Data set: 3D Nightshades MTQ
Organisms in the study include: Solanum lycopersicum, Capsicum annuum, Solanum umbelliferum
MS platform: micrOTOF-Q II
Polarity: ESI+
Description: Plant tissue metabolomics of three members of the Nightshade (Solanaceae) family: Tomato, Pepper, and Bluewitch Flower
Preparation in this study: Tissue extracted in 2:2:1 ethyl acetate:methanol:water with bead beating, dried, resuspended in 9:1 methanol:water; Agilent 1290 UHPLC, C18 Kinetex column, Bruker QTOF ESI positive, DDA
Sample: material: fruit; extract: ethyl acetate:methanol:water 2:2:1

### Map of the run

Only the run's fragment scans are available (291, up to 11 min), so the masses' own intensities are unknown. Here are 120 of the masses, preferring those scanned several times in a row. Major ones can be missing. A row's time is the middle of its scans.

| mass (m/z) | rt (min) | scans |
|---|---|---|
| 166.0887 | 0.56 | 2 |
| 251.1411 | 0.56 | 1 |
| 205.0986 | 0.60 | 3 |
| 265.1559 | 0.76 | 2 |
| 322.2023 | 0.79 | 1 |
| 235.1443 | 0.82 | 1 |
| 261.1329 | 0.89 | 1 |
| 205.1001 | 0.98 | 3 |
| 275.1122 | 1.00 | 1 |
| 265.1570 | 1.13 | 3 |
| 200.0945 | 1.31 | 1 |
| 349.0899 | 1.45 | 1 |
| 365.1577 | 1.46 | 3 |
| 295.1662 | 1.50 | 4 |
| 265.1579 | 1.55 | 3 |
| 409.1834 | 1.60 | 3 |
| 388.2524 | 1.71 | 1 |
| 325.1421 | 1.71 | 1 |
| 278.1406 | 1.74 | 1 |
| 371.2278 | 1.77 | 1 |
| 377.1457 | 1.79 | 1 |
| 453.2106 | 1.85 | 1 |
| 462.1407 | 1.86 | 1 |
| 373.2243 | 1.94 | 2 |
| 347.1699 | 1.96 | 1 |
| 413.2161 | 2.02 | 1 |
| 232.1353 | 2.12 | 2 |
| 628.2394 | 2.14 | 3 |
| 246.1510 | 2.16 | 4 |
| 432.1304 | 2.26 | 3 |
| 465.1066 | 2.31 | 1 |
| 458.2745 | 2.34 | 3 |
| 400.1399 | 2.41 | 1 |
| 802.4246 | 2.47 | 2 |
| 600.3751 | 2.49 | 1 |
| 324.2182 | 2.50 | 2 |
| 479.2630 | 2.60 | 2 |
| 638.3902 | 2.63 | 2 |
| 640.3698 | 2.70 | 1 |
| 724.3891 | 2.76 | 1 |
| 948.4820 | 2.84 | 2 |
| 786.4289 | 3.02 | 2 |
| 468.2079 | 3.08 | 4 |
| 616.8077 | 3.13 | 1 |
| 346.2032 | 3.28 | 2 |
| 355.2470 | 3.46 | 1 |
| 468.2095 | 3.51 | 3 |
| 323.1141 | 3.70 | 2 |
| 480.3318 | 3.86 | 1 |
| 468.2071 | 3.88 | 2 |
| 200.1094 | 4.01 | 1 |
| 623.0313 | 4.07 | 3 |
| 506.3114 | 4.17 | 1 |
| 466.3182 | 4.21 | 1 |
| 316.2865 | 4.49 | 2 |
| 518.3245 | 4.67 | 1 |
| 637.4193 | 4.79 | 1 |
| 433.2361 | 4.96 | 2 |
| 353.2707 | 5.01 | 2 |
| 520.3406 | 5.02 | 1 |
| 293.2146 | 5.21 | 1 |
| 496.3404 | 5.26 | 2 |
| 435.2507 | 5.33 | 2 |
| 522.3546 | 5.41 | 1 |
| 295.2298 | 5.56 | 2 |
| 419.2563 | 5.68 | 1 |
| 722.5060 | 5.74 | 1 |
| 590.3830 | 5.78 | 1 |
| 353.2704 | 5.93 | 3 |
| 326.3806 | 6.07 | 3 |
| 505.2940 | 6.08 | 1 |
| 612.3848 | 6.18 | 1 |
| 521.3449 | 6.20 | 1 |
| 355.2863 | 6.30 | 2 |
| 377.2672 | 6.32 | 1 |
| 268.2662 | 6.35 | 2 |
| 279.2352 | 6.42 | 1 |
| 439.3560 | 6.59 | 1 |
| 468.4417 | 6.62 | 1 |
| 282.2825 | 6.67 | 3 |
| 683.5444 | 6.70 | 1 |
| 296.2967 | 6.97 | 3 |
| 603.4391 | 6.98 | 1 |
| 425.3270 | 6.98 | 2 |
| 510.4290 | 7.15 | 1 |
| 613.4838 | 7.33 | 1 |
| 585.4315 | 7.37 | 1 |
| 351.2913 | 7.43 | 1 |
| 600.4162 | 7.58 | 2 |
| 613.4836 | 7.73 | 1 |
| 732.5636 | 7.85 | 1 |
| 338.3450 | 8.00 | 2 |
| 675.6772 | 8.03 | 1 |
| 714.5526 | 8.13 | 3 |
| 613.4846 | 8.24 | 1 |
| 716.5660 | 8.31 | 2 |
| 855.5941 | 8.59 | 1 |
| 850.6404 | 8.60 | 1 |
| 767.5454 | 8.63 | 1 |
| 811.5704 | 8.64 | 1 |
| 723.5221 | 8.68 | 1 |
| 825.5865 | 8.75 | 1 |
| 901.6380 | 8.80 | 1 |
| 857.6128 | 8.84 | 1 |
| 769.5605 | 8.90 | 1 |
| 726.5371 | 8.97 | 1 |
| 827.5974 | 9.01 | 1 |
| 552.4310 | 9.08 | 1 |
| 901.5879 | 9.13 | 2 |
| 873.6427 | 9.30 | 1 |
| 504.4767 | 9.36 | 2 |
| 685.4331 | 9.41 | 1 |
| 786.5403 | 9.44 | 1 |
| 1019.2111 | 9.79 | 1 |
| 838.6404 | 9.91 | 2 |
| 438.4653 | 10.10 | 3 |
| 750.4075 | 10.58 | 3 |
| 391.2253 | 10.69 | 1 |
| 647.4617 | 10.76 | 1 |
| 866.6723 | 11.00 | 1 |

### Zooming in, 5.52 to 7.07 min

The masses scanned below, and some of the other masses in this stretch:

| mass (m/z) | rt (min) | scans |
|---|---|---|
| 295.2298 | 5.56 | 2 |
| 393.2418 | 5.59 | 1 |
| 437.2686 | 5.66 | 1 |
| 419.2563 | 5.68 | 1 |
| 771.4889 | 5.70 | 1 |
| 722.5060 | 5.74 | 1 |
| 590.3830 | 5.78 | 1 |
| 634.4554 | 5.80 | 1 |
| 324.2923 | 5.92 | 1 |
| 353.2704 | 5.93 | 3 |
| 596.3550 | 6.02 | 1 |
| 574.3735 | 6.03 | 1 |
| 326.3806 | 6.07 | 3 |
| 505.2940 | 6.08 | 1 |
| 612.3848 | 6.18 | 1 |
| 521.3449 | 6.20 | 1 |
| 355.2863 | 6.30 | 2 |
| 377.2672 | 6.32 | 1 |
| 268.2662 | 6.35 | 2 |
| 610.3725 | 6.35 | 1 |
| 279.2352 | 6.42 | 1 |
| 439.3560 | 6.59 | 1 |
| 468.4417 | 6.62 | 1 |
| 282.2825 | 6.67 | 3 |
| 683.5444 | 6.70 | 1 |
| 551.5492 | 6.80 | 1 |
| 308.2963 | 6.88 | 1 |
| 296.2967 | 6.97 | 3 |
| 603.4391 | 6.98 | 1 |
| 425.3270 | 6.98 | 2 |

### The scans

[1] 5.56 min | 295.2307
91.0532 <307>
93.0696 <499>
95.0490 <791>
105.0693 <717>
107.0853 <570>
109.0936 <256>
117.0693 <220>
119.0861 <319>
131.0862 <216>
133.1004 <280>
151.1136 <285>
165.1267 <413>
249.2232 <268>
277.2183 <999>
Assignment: Best ion formula, uncertain: C18H31O3+.
Possible structures for C18H30O3 [M+H]+ (probability): OPC-8, CCC=CCC1C(=O)CCC1CCCCCCCC(=O)O (0.21) | CCC(O)C1CC=CCC=CCCCCCCCC(=O)O1 (0.07) | not listed (0.72)
Peak assignments: 277.2183 C18H29O2+ loss of H2O | 249.2232 C17H29O+ loss of CH2O2 | 165.1267 C11H17O+ | 151.1136 C10H15O+ | 133.1004 C10H13+ | 131.0862 C10H11+ | 119.0861 C9H11+ | 117.0693 C9H9+ | 107.0853 C8H11+ | 105.0693 C8H9+ | 95.0490 C6H7O+ | 93.0696 C7H9+ | 91.0532 C7H7+

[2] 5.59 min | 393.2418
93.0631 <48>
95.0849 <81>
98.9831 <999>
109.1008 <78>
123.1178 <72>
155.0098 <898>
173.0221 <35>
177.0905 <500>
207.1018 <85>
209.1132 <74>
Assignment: Composition C19H38O6P+; not identified further.
Peak assignments: 207.1018 C12H15O3+ | 177.0905 C11H13O2+ | 155.0098 C3H8O5P+ | 123.1178 C9H15+ | 109.1008 C8H13+ | 98.9831 H4O4P+ | 95.0849 C7H11+

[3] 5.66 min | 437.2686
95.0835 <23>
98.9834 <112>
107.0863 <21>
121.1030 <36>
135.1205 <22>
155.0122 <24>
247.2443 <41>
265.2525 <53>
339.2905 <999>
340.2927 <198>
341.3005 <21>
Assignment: C21H42O7P+; most likely C21H41O7P as [M+H]+. No structure assigned. Class: Glycerophospholipids.
Peak assignments: 339.2905 C21H39O3+ loss of H3PO4 | 265.2525 C18H33O+ | 247.2443 C18H31+ | 98.9834 H4O4P+

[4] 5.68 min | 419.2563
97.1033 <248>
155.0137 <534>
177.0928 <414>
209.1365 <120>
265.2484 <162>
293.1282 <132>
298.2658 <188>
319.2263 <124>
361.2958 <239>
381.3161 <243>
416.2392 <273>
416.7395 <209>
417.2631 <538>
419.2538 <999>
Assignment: Best ion formula, uncertain: C21H40O6P+. This scan alone may not settle the call.

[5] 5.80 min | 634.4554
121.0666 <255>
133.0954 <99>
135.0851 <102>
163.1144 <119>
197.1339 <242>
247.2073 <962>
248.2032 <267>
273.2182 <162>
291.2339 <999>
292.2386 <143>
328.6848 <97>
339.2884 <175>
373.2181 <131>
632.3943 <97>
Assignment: Best ion formula, uncertain: C33H64NO10+.
Peak assignments: 339.2884 C21H39O3+ | 291.2339 C19H31O2+ | 248.2032 C16H26NO+ | 247.2073 C17H27O+ | 197.1339 C15H17+ | 121.0666 C8H9O+

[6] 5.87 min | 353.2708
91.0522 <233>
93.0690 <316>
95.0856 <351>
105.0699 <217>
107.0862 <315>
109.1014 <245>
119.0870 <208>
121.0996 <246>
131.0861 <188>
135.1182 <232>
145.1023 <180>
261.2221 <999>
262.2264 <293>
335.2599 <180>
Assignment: C21H37O4+; most likely C21H36O4 as [M+H]+. No structure assigned. This scan alone may not settle the call.
Peak assignments: 335.2599 C21H35O3+ loss of H2O | 261.2221 C18H29O+ loss of C3H8O3 | 145.1023 C11H13+ | 135.1182 C10H15+ | 131.0861 C10H11+ | 119.0870 C9H11+ | 109.1014 C8H13+ | 107.0862 C8H11+ | 105.0699 C8H9+ | 95.0856 C7H11+ | 93.0690 C7H9+

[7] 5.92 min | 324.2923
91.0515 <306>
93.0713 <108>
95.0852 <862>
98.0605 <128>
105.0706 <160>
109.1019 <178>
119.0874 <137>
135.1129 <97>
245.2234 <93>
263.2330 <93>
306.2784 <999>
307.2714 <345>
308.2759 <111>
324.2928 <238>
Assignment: C20H38NO2+; most likely C20H37NO2 as [M+H]+. No structure assigned.
Peak assignments: 324.2928 C20H38NO2+ (precursor) | 306.2784 C20H36NO+ loss of H2O | 119.0874 C9H11+ | 109.1019 C8H13+ | 105.0706 C8H9+ | 98.0605 C5H8NO+ | 95.0852 C7H11+ | 93.0713 C7H9+

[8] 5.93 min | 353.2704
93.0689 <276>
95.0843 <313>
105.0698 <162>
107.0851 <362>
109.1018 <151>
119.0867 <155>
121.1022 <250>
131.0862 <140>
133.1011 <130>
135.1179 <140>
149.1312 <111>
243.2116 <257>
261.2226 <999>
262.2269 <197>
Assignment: C21H37O4+; most likely C21H36O4 as [M+H]+. No structure assigned. This scan alone may not settle the call.
Peak assignments: 261.2226 C18H29O+ loss of C3H8O3 | 243.2116 C18H27+ | 149.1312 C11H17+ | 135.1179 C10H15+ | 133.1011 C10H13+ | 131.0862 C10H11+ | 121.1022 C9H13+ | 119.0867 C9H11+ | 109.1018 C8H13+ | 107.0851 C8H11+ | 105.0698 C8H9+ | 95.0843 C7H11+ | 93.0689 C7H9+

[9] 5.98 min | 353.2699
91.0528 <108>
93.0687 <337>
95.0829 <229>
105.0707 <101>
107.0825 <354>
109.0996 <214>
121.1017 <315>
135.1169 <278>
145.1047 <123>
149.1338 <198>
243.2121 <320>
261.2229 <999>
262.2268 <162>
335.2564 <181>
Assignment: C21H37O4+; most likely C21H36O4 as [M+H]+. No structure assigned.
Peak assignments: 335.2564 C21H35O3+ loss of H2O | 261.2229 C18H29O+ loss of C3H8O3 | 243.2121 C18H27+ | 149.1338 C11H17+ | 135.1169 C10H15+ | 121.1017 C9H13+ | 109.0996 C8H13+ | 105.0707 C8H9+ | 93.0687 C7H9+ | 91.0528 C7H7+

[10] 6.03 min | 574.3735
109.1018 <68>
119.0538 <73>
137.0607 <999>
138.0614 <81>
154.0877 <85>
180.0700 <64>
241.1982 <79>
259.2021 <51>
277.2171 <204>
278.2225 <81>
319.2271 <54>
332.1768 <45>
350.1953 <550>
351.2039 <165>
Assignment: Best ion formula, uncertain: C33H52NO7+.
Peak assignments: 350.1953 C19H28NO5+ | 319.2271 C20H31O3+ | 277.2171 C18H29O2+ | 241.1982 C18H25+ | 154.0877 C8H12NO2+ | 137.0607 C8H9O2+ | 109.1018 C8H13+

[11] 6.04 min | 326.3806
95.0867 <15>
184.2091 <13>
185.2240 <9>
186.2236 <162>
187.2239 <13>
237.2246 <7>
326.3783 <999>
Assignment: [M]+ of C22H48N; probably Didecyl-dimethylammonium, CCCCCCCCCC[N+](C)(C)CCCCCCCCCC or a near isomer. This scan alone may not settle the call.
Peak assignments: 326.3783 C22H48N+ (precursor) | 186.2236 C12H28N+

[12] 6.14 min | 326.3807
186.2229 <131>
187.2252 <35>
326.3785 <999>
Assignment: [M]+ of C22H48N; probably Didecyl-dimethylammonium, CCCCCCCCCC[N+](C)(C)CCCCCCCCCC or a near isomer. This scan alone may not settle the call.
Possible structures for C22H48N [M]+ (probability): Didecyl-dimethylammonium, CCCCCCCCCC[N+](C)(C)CCCCCCCCCC (0.32) | not listed (0.68)
Peak assignments: 326.3785 C22H48N+ (precursor) | 186.2229 C12H28N+

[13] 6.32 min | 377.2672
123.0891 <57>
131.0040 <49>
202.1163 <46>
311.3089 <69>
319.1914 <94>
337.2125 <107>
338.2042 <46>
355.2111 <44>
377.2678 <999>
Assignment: Composition C21H38NaO4+; not identified further. Another ion of the same compound would help confirm this.

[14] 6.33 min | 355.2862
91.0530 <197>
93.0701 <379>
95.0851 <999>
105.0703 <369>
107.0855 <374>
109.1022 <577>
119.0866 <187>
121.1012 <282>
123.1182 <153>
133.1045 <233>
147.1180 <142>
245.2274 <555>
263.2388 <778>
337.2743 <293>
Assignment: Probably MG 18:2, C21H38O4, as [M+H]+.
Peak assignments: 337.2743 C21H37O3+ loss of H2O | 263.2388 C18H31O+ loss of C3H8O3 | 245.2274 C18H29+ | 147.1180 C11H15+ | 123.1182 C9H15+ | 121.1012 C9H13+ | 119.0866 C9H11+ | 109.1022 C8H13+ | 107.0855 C8H11+ | 105.0703 C8H9+ | 95.0851 C7H11+ | 93.0701 C7H9+ | 91.0530 C7H7+

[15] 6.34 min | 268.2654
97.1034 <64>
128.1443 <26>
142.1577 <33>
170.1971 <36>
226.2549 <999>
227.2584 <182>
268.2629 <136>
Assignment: Composition C17H34NO+; not identified further. This scan alone may not settle the call.
Peak assignments: 268.2629 C17H34NO+ (precursor) | 226.2549 C15H32N+ loss of C2H2O

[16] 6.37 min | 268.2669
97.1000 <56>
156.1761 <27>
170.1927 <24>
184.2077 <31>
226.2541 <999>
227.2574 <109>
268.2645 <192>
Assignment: C17H34NO+; most likely C17H33NO as [M+H]+. No structure assigned.
Peak assignments: 268.2645 C17H34NO+ (precursor) | 226.2541 C15H32N+ loss of C2H2O | 97.1000 C7H13+

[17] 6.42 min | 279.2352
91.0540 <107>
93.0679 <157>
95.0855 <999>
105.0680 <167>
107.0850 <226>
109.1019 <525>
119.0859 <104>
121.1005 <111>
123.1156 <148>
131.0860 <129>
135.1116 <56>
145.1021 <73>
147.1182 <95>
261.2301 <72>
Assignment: Best ion formula, uncertain: C18H31O2+.
Peak assignments: 147.1182 C11H15+ | 145.1021 C11H13+ | 131.0860 C10H11+ | 123.1156 C9H15+ | 121.1005 C9H13+ | 119.0859 C9H11+ | 109.1019 C8H13+ | 107.0850 C8H11+ | 95.0855 C7H11+ | 91.0540 C7H7+

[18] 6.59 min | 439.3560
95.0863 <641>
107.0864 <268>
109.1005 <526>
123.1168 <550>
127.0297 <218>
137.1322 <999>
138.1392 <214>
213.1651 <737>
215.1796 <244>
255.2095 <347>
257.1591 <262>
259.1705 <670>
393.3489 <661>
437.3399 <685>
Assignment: Composition C30H47O2+; not identified further.
Peak assignments: 393.3489 C29H45+ loss of CH2O2 | 259.1705 C17H23O2+ | 255.2095 C19H27+ | 215.1796 C16H23+ | 213.1651 C16H21+ | 137.1322 C10H17+ | 123.1168 C9H15+ | 109.1005 C8H13+ | 107.0864 C8H11+ | 95.0863 C7H11+

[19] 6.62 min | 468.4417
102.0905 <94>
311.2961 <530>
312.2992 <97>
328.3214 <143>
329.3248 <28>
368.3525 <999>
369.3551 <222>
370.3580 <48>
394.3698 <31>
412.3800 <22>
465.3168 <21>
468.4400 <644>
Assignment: [M+H]+ of C29H57NO3; a weak lead is CCCCCCCCCCCCCCCCCC(=O)OCCN1C(C)(C)CC(O)CC1(C)C or something close to it. Class: Fatty Acyls.
Peak assignments: 468.4400 C29H58NO3+ (precursor) | 368.3525 C23H46NO2+ | 328.3214 C20H42NO2+ | 311.2961 C20H39O2+ | 102.0905 C5H12NO+

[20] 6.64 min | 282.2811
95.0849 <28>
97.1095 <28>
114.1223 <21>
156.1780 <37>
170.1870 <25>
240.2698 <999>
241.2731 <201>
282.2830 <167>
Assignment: Composition C18H36NO+; not identified further. This scan alone may not settle the call.
Possible structures for C18H35NO [M+H]+ (probability): CCCCCCC=CCCCCCCCCNC(C)=O (in silico) (0.15) | not listed (0.85)
Peak assignments: 282.2830 C18H36NO+ (precursor) | 240.2698 C16H34N+ loss of C2H2O

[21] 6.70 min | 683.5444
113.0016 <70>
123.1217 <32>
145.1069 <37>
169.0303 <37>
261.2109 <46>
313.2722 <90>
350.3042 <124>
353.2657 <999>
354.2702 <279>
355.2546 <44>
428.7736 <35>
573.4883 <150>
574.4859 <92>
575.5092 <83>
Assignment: Best ion formula, uncertain: C38H76NaO8+. This scan alone may not settle the call.
Peak assignments: 313.2722 C19H37O3+

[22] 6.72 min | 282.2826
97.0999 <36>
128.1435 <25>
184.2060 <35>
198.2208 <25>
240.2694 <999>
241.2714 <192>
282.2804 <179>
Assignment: Composition C18H36NO+; not identified further.
Possible structures for C18H35NO [M+H]+ (probability): CCCCCCC=CCCCCCCCCNC(C)=O (in silico) (0.16) | not listed (0.84)
Peak assignments: 282.2804 C18H36NO+ (precursor) | 240.2694 C16H34N+ loss of C2H2O

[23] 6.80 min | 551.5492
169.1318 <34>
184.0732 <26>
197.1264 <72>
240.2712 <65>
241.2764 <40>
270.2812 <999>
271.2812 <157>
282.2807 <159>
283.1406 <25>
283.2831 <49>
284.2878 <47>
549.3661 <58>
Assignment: Best ion formula, uncertain: C35H71N2O2+.
Possible structures for C35H70N2O2 [M+H]+ (probability): CCCCCCCCCCCCCCCN(CN(CCCCCCCCCCCCCCC)C(C)=O)C(C)=O (in silico) (0.10) | not listed (0.90)
Peak assignments: 282.2807 C18H36NO+ | 270.2812 C17H36NO+ | 240.2712 C16H34N+

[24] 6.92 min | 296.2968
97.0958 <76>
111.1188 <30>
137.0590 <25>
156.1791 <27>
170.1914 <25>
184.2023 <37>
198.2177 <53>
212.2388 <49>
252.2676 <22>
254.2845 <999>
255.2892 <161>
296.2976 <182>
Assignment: Best ion formula, uncertain: C19H38NO+. This scan alone may not settle the call.
Possible structures for C19H37NO [M+H]+ (probability): CCCCCCCCC=CCCCCCCCNC(C)=O (in silico) (0.16) | not listed (0.84)
Peak assignments: 296.2976 C19H38NO+ (precursor) | 254.2845 C17H36N+ loss of C2H2O | 212.2388 C14H30N+ loss of C5H8O

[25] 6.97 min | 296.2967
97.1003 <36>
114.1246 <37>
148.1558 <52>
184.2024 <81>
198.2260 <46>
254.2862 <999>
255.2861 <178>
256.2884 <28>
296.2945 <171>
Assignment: Best ion formula, uncertain: C19H38NO+. This scan alone may not settle the call.
Possible structures for C19H37NO [M+H]+ (probability): CCCCCCCCC=CCCCCCCCNC(C)=O (in silico) (0.11) | not listed (0.89)
Peak assignments: 296.2945 C19H38NO+ (precursor) | 254.2862 C17H36N+ loss of C2H2O

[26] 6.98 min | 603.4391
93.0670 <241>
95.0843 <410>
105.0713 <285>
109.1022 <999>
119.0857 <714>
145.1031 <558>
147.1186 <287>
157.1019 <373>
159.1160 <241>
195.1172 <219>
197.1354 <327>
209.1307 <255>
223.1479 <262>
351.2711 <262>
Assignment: Best ion formula, uncertain: C40H59O4+. Class: Prenol lipids.
Peak assignments: 351.2711 C25H35O+ | 223.1479 C17H19+ | 209.1307 C16H17+ | 197.1354 C15H17+ | 195.1172 C15H15+ | 159.1160 C12H15+ | 157.1019 C12H13+ | 147.1186 C11H15+ | 145.1031 C11H13+ | 119.0857 C9H11+ | 109.1022 C8H13+ | 105.0713 C8H9+ | 95.0843 C7H11+

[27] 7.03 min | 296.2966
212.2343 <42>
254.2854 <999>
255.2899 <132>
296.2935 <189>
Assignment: Best ion formula, uncertain: C19H38NO+.
Possible structures for C19H37NO [M+H]+ (probability): CCCCCCCCC=CCCCCCCCNC(C)=O (in silico) (0.18) | not listed (0.82)
Peak assignments: 296.2935 C19H38NO+ (precursor) | 254.2854 C17H36N+ loss of C2H2O

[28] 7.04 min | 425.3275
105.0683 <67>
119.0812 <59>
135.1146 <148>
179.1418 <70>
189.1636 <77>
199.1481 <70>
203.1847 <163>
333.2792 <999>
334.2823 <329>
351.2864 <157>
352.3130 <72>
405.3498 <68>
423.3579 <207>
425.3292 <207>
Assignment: C25H45O5+; most likely C25H44O5 as [M+H]+. No structure assigned. Class: Fatty Acyls. This scan alone may not settle the call.
Possible structures for C25H44O5 [M+H]+ (probability): CCCCCc1oc(CCCCCCCCCCC(=O)OCC(O)CO)c(C)c1C (in silico) (0.13) | CCCCCc1oc(CCCCCCCCCCC(=O)OC(CO)CO)c(C)c1C (in silico) (0.04) | not listed (0.83)
Peak assignments: 425.3292 C25H45O5+ (precursor) | 351.2864 C22H39O3+ loss of C3H6O2 | 333.2792 C22H37O2+ loss of C3H8O3 | 199.1481 C15H19+ | 189.1636 C14H21+ | 179.1418 C12H19O+ | 105.0683 C8H9+

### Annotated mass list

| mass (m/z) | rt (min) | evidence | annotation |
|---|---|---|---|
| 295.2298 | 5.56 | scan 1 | tentatively C18H31O3+ |
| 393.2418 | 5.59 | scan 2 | C19H38O6P+ |
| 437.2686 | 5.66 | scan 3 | probably C21H41O7P [M+H]+ |
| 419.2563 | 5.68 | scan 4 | tentatively C21H40O6P+ |
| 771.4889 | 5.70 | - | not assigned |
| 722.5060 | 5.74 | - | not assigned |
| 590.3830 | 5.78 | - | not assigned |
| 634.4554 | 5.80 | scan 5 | tentatively C33H64NO10+ |
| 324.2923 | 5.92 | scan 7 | probably C20H37NO2 [M+H]+ |
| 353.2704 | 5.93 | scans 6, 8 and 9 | probably C21H36O4 [M+H]+ |
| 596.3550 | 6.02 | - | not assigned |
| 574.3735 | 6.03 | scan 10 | tentatively C33H52NO7+ |
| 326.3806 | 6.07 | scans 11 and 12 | likely Didecyl-dimethylammonium or an isomer, C22H48N [M]+, usually a lab contaminant |
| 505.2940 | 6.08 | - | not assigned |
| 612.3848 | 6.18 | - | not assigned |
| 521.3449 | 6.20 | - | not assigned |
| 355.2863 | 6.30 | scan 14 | likely MG 18:2, C21H38O4 [M+H]+ |
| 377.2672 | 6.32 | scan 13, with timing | probably [M+Na]+ of the molecule that gives 355.2863 (likely MG 18:2) |
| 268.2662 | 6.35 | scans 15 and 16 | probably C17H33NO [M+H]+ |
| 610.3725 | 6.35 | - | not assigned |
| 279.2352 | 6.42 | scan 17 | tentatively C18H31O2+ |
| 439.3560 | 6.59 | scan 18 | C30H47O2+ |
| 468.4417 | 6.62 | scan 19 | tentatively CCCCCCCCCCCCCCCCCC(=O)OCCN1C(C)(C)CC(O)CC1(C)C or an isomer, C29H57NO3 [M+H]+, usually a lab contaminant |
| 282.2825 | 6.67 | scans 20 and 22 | probably C18H36NO+ |
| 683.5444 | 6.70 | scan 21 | tentatively C38H76NaO8+ |
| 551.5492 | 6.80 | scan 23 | tentatively C35H71N2O2+ |
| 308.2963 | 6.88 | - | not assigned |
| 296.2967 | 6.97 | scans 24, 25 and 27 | tentatively C19H38NO+ |
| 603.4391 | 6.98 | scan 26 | tentatively C40H59O4+ |
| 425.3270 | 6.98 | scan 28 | probably C25H44O5 [M+H]+ |

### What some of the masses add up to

- At 6.30 min, 2 masses probably come from one molecule, likely MG 18:2 (C21H38O4): 355.2863 [M+H]+ and 377.2672 [M+Na]+.